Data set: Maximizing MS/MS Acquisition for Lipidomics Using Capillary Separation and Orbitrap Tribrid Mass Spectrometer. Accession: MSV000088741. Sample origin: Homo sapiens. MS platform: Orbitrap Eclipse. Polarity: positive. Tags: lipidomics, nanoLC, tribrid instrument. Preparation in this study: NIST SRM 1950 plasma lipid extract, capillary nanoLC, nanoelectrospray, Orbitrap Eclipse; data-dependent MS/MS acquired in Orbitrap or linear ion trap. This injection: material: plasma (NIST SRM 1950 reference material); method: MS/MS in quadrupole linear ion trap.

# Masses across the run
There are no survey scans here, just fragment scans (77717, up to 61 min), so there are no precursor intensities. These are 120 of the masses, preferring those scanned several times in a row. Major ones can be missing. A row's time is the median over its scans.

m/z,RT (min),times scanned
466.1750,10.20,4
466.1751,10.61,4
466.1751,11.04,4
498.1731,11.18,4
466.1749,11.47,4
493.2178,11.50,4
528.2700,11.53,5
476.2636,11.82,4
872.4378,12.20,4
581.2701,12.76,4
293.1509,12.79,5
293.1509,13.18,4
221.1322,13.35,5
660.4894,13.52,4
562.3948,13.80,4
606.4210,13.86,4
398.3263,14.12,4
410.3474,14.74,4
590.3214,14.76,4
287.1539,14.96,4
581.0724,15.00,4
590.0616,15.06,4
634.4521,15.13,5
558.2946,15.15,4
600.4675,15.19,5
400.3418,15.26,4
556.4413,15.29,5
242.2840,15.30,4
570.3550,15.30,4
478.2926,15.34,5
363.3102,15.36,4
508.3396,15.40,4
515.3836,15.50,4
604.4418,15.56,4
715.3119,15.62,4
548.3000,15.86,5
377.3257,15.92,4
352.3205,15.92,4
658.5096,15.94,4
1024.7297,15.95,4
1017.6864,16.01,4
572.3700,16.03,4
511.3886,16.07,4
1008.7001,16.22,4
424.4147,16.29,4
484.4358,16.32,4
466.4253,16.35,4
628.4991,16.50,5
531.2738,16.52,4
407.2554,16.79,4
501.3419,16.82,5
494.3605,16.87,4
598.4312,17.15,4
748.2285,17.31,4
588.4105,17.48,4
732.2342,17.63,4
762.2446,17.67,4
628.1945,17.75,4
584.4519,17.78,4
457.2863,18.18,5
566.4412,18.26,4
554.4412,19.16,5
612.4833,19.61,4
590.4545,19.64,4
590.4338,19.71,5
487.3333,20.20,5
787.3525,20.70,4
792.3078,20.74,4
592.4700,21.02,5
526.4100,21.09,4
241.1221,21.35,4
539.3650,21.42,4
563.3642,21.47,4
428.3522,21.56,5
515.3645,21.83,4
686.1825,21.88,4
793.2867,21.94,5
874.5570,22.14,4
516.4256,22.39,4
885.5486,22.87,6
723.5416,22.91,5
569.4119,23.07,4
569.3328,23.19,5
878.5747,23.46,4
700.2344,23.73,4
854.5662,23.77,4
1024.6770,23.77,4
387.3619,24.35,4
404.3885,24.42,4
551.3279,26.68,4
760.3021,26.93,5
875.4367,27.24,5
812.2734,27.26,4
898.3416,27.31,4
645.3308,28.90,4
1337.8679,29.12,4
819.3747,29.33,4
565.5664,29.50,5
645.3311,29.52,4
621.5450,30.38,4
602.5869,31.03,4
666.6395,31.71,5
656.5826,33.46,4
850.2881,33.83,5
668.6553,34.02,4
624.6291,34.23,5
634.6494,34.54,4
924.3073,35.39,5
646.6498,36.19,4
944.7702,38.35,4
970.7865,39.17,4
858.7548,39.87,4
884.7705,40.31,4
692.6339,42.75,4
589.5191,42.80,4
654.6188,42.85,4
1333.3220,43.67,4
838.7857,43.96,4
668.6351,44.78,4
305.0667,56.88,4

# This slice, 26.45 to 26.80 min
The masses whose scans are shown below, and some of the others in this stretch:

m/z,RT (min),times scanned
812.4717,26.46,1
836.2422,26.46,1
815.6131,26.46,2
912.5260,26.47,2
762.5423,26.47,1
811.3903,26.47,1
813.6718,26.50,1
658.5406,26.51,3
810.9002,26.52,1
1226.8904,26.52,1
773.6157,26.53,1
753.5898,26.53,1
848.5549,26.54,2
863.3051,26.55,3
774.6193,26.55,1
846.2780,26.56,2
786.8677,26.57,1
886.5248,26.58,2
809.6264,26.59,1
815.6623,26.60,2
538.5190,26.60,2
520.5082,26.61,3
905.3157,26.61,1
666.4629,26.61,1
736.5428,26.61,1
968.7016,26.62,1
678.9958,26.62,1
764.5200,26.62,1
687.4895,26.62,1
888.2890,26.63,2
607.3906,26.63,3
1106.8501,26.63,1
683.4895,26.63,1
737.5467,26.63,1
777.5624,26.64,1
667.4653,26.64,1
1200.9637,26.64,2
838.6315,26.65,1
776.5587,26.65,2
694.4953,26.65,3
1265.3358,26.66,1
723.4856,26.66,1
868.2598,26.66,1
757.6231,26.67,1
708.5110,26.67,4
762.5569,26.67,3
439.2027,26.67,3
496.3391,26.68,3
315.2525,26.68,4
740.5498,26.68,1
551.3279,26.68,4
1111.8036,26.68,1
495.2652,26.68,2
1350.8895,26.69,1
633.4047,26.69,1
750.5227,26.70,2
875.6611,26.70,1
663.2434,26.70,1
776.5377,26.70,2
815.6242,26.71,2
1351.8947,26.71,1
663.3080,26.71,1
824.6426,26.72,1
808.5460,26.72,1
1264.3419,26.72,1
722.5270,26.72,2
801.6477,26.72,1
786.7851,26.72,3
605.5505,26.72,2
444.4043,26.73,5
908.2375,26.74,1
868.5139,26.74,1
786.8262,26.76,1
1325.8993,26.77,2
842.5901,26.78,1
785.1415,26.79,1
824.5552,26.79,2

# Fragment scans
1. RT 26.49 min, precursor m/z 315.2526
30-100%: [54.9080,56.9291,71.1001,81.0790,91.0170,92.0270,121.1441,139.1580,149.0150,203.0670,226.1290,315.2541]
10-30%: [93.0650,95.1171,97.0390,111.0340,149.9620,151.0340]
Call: No formula scored well. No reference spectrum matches.

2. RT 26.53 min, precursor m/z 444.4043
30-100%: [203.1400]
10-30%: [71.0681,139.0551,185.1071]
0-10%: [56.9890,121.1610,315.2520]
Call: Best ion formula, uncertain: C26H54NO4+. A better scan would help confirm this. Some main peaks are unassigned, so the spectrum may be mixed.

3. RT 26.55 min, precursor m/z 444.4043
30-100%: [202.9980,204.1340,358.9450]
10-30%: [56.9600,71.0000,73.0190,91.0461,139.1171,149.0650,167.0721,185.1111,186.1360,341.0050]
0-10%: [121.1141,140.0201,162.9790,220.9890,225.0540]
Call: Best ion formula, uncertain: C26H54NO4+. Some main peaks are unassigned, so the spectrum may be mixed.

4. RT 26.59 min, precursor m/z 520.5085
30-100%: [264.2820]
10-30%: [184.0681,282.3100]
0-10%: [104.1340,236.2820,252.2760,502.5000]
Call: The ion is C34H66NO2+. A better scan would help confirm this.

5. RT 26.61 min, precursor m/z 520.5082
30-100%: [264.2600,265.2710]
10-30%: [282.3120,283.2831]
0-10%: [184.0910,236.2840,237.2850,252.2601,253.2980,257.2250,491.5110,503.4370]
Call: The ion is C34H66NO2+. A better scan would help confirm this. Some main peaks are unassigned, so the spectrum may be mixed.

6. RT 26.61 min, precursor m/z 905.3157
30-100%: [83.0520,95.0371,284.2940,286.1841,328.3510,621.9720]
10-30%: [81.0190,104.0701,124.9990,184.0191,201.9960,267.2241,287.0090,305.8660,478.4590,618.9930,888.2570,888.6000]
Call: No formula scored well. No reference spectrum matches.

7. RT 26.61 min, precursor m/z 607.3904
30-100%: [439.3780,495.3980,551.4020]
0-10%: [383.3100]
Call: Likely formula C38H55O4P ([M+H]+, ion C38H56O4P+). A better scan would help confirm this.
Chance of each structure for C38H55O4P [M+H]+:
- 0.11 CC(C)(C)c1ccc(OP(=O)(Oc2ccc(C(C)(C)C)cc2C(C)(C)C)Oc2ccc(C(C)(C)C)cc2C(C)(C)C)cc1 (in silico)
- 0.03 (2-tert-butylphenyl) bis(2,4-ditert-butylphenyl) phosphate, CC(C)(C)c1ccc(OP(=O)(Oc2ccccc2C(C)(C)C)Oc2ccc(C(C)(C)C)cc2C(C)(C)C)c(C(C)(C)C)c1
- 0.86 not listed
Peaks:
- 495.3980 C37H51+

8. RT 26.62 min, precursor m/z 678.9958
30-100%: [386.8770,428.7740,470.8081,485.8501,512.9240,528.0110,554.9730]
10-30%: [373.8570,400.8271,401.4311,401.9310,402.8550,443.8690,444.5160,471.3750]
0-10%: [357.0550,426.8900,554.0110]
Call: Likely inorganic or metal-containing ion.

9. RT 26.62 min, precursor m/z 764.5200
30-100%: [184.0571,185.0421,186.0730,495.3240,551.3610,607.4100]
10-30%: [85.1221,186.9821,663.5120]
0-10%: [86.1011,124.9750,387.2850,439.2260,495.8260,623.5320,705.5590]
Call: Likely the lipid PE 36:3 (C41H76NO8P, [M+Na]+).
Peaks:
- 184.0571 C6H11NNaO4+
- 185.0421 C6H10NaO5+
- 186.0730 C6H13NNaO4+

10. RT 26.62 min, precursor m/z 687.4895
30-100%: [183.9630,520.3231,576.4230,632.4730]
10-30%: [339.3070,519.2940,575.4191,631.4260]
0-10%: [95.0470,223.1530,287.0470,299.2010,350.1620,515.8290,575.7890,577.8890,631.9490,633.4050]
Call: Mass differences fit C4H8 to 631.4260. Formula candidates: C35H67N4O9+ 0.08. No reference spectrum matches.

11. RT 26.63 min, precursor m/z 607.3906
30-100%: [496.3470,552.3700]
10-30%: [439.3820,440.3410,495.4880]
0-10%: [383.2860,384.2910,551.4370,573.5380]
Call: Best ion formula, uncertain: C38H56O4P+. A better scan would help confirm this.

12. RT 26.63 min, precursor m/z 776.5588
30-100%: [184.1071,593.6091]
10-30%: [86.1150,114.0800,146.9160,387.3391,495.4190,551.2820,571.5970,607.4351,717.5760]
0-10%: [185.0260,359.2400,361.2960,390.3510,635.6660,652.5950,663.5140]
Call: Best ion formula, uncertain: C45H79NO7P+. Some main peaks are unassigned, so the spectrum may be mixed.

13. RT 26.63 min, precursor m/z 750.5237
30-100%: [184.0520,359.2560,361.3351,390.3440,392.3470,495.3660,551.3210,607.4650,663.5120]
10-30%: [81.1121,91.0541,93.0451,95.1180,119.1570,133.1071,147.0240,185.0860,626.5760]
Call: No formula scored well. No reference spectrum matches.

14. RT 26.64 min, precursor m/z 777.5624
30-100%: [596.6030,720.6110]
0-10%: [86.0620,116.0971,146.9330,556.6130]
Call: Best ion formula, uncertain: C45H79NO7P+. The selected precursor is its M+1 isotope peak.

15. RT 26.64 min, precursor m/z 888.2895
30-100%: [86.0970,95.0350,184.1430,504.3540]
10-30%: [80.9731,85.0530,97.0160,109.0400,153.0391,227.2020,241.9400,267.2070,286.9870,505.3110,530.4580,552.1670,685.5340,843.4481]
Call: No formula scored well. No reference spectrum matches.

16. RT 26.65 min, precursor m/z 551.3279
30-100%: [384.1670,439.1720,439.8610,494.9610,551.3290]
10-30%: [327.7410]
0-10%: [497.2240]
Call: The ion is C34H48O4P+. A better scan would help confirm this. Some main peaks are unassigned, so the spectrum may be mixed.

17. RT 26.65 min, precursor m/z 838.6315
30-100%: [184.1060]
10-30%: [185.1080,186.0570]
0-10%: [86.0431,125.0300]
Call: Best ion formula, uncertain: C48H89NO8P+. Some main peaks are unassigned, so the spectrum may be mixed.

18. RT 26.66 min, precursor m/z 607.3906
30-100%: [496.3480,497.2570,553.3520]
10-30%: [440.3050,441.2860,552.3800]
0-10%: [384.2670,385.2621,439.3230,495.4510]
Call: Best ion formula, uncertain: C38H56O4P+. A better scan would help confirm this. Some main peaks are unassigned, so the spectrum may be mixed.

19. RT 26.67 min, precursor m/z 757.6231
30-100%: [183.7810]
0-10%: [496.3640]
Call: Best ion formula, uncertain: C43H86N2O6P+. Another ion of the same compound would help confirm this. Some main peaks are unassigned, so the spectrum may be mixed.

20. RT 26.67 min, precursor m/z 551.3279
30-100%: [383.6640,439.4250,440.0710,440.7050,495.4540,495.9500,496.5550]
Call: The ion is C34H48O4P+. A better scan would help confirm this. Some main peaks are unassigned, so the spectrum may be mixed.

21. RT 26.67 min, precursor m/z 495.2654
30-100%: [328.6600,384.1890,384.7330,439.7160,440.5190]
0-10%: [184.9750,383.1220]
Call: The ion is C30H40O4P+. A better scan would help confirm this. Some main peaks are unassigned, so the spectrum may be mixed.

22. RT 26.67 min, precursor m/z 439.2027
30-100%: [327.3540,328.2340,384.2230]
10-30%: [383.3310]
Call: Best ion formula, uncertain: C26H32O4P+. A better scan would help confirm this. Some main peaks are unassigned, so the spectrum may be mixed.

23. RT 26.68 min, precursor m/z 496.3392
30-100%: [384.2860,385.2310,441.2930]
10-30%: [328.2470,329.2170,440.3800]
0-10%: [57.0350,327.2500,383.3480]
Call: The ion is C24H51NO7P+. A better scan would help confirm this. Some main peaks are unassigned, so the spectrum may be mixed.

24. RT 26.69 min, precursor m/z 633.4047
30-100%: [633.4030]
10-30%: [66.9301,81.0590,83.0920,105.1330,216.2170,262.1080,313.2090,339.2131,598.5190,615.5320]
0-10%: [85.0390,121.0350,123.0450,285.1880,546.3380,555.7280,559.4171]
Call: No formula scored well. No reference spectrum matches.

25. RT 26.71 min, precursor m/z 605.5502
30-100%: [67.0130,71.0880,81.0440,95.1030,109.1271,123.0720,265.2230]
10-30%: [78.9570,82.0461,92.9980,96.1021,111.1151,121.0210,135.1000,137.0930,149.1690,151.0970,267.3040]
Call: The ion is C39H73O4+. A better scan would help confirm this.

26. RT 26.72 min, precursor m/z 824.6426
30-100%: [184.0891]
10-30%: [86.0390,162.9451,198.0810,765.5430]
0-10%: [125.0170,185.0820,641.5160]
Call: Likely the lipid PC O-40:5 (C48H88NO7P, [M+H]+). The selected precursor is its M+2 isotope peak.

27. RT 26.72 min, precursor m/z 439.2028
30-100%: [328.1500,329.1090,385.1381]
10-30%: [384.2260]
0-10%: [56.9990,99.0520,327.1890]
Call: The ion is C26H32O4P+. A better scan would help confirm this. Some main peaks are unassigned, so the spectrum may be mixed.

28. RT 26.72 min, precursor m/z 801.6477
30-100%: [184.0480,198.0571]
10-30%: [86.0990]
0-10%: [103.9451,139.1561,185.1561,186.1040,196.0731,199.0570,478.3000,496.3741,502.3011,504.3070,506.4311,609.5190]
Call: Best ion formula, uncertain: C45H90N2O7P+.
Peaks:
- 504.3070 C25H47NO7P+
- 506.4311 C28H61NO4P+

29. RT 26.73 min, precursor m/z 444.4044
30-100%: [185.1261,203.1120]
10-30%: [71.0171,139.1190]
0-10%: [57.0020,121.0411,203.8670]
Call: Best ion formula, uncertain: C26H54NO4+. Some main peaks are unassigned, so the spectrum may be mixed.

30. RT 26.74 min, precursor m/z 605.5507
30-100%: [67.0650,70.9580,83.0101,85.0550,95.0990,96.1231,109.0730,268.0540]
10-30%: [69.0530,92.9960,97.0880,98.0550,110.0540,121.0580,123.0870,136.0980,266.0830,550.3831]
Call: The ion is C39H73O4+. A better scan would help confirm this. Some main peaks are unassigned, so the spectrum may be mixed.

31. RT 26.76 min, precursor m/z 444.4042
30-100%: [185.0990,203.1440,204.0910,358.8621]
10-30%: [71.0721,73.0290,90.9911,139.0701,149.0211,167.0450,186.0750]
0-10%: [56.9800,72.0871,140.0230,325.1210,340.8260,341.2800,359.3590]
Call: The ion is C26H54NO4+. A better scan would help confirm this. Some main peaks are unassigned, so the spectrum may be mixed.

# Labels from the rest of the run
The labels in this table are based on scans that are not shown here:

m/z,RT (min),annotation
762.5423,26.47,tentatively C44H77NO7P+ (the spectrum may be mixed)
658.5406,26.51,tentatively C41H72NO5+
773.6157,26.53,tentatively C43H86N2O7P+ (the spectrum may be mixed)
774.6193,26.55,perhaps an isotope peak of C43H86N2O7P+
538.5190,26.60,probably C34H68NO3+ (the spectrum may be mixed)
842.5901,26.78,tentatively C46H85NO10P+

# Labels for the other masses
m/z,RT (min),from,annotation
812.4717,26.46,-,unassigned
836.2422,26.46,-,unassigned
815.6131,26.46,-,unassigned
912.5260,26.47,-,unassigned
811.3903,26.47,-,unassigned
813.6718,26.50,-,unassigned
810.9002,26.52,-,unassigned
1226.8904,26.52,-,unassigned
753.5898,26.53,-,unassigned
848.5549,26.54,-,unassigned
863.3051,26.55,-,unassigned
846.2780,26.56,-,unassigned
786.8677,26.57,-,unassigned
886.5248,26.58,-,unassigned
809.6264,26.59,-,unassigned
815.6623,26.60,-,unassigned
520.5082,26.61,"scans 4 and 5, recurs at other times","probably C34H66NO2+ (perhaps background, or a peak's tail)"
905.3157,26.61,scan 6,unassigned
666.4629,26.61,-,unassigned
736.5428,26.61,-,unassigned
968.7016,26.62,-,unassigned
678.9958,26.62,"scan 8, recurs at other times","probably an inorganic or metal-containing ion (perhaps background, or a peak's tail)"
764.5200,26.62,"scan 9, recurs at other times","likely PE 36:3, C41H76NO8P [M+Na]+ (perhaps background, or a peak's tail)"
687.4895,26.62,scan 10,unassigned
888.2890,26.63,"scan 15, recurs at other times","unassigned (perhaps background, or a peak's tail)"
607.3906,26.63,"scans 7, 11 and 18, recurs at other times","probably C38H55O4P [M+H]+ (perhaps background, or a peak's tail)"
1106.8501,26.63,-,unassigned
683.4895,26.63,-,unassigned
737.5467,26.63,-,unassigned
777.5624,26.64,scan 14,perhaps an isotope peak of C45H79NO7P+
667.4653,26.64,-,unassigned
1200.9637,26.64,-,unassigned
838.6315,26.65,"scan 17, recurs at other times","tentatively C48H89NO8P+ (the spectrum may be mixed) (perhaps background, or a peak's tail)"
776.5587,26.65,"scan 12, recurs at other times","tentatively C45H79NO7P+ (the spectrum may be mixed) (perhaps background, or a peak's tail)"
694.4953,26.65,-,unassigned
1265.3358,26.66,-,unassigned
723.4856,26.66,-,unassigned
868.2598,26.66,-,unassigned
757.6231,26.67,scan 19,tentatively C43H86N2O6P+ (the spectrum may be mixed)
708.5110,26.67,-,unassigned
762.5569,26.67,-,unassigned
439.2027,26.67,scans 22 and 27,tentatively C26H32O4P+ (the spectrum may be mixed)
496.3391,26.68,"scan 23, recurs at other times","probably C24H51NO7P+ (the spectrum may be mixed) (perhaps background, or a peak's tail)"
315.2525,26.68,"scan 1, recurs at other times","unassigned (perhaps background, or a peak's tail)"
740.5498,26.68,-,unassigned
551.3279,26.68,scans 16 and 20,probably C34H48O4P+ (the spectrum may be mixed)
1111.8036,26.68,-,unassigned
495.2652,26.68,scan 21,probably C30H40O4P+ (the spectrum may be mixed)
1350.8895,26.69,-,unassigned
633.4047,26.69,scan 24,unassigned
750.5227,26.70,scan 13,unassigned
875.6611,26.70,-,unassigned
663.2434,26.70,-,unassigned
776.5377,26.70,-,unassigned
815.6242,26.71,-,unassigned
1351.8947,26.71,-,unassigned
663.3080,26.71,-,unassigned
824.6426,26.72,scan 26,perhaps an isotope peak of C48H89NO7P+
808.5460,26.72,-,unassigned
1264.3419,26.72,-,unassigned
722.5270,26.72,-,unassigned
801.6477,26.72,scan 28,tentatively C45H90N2O7P+
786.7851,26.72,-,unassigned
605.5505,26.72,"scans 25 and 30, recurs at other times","probably C39H73O4+ (perhaps background, or a peak's tail)"
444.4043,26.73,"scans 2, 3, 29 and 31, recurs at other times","tentatively C26H54NO4+ (the spectrum may be mixed) (perhaps background, or a peak's tail)"
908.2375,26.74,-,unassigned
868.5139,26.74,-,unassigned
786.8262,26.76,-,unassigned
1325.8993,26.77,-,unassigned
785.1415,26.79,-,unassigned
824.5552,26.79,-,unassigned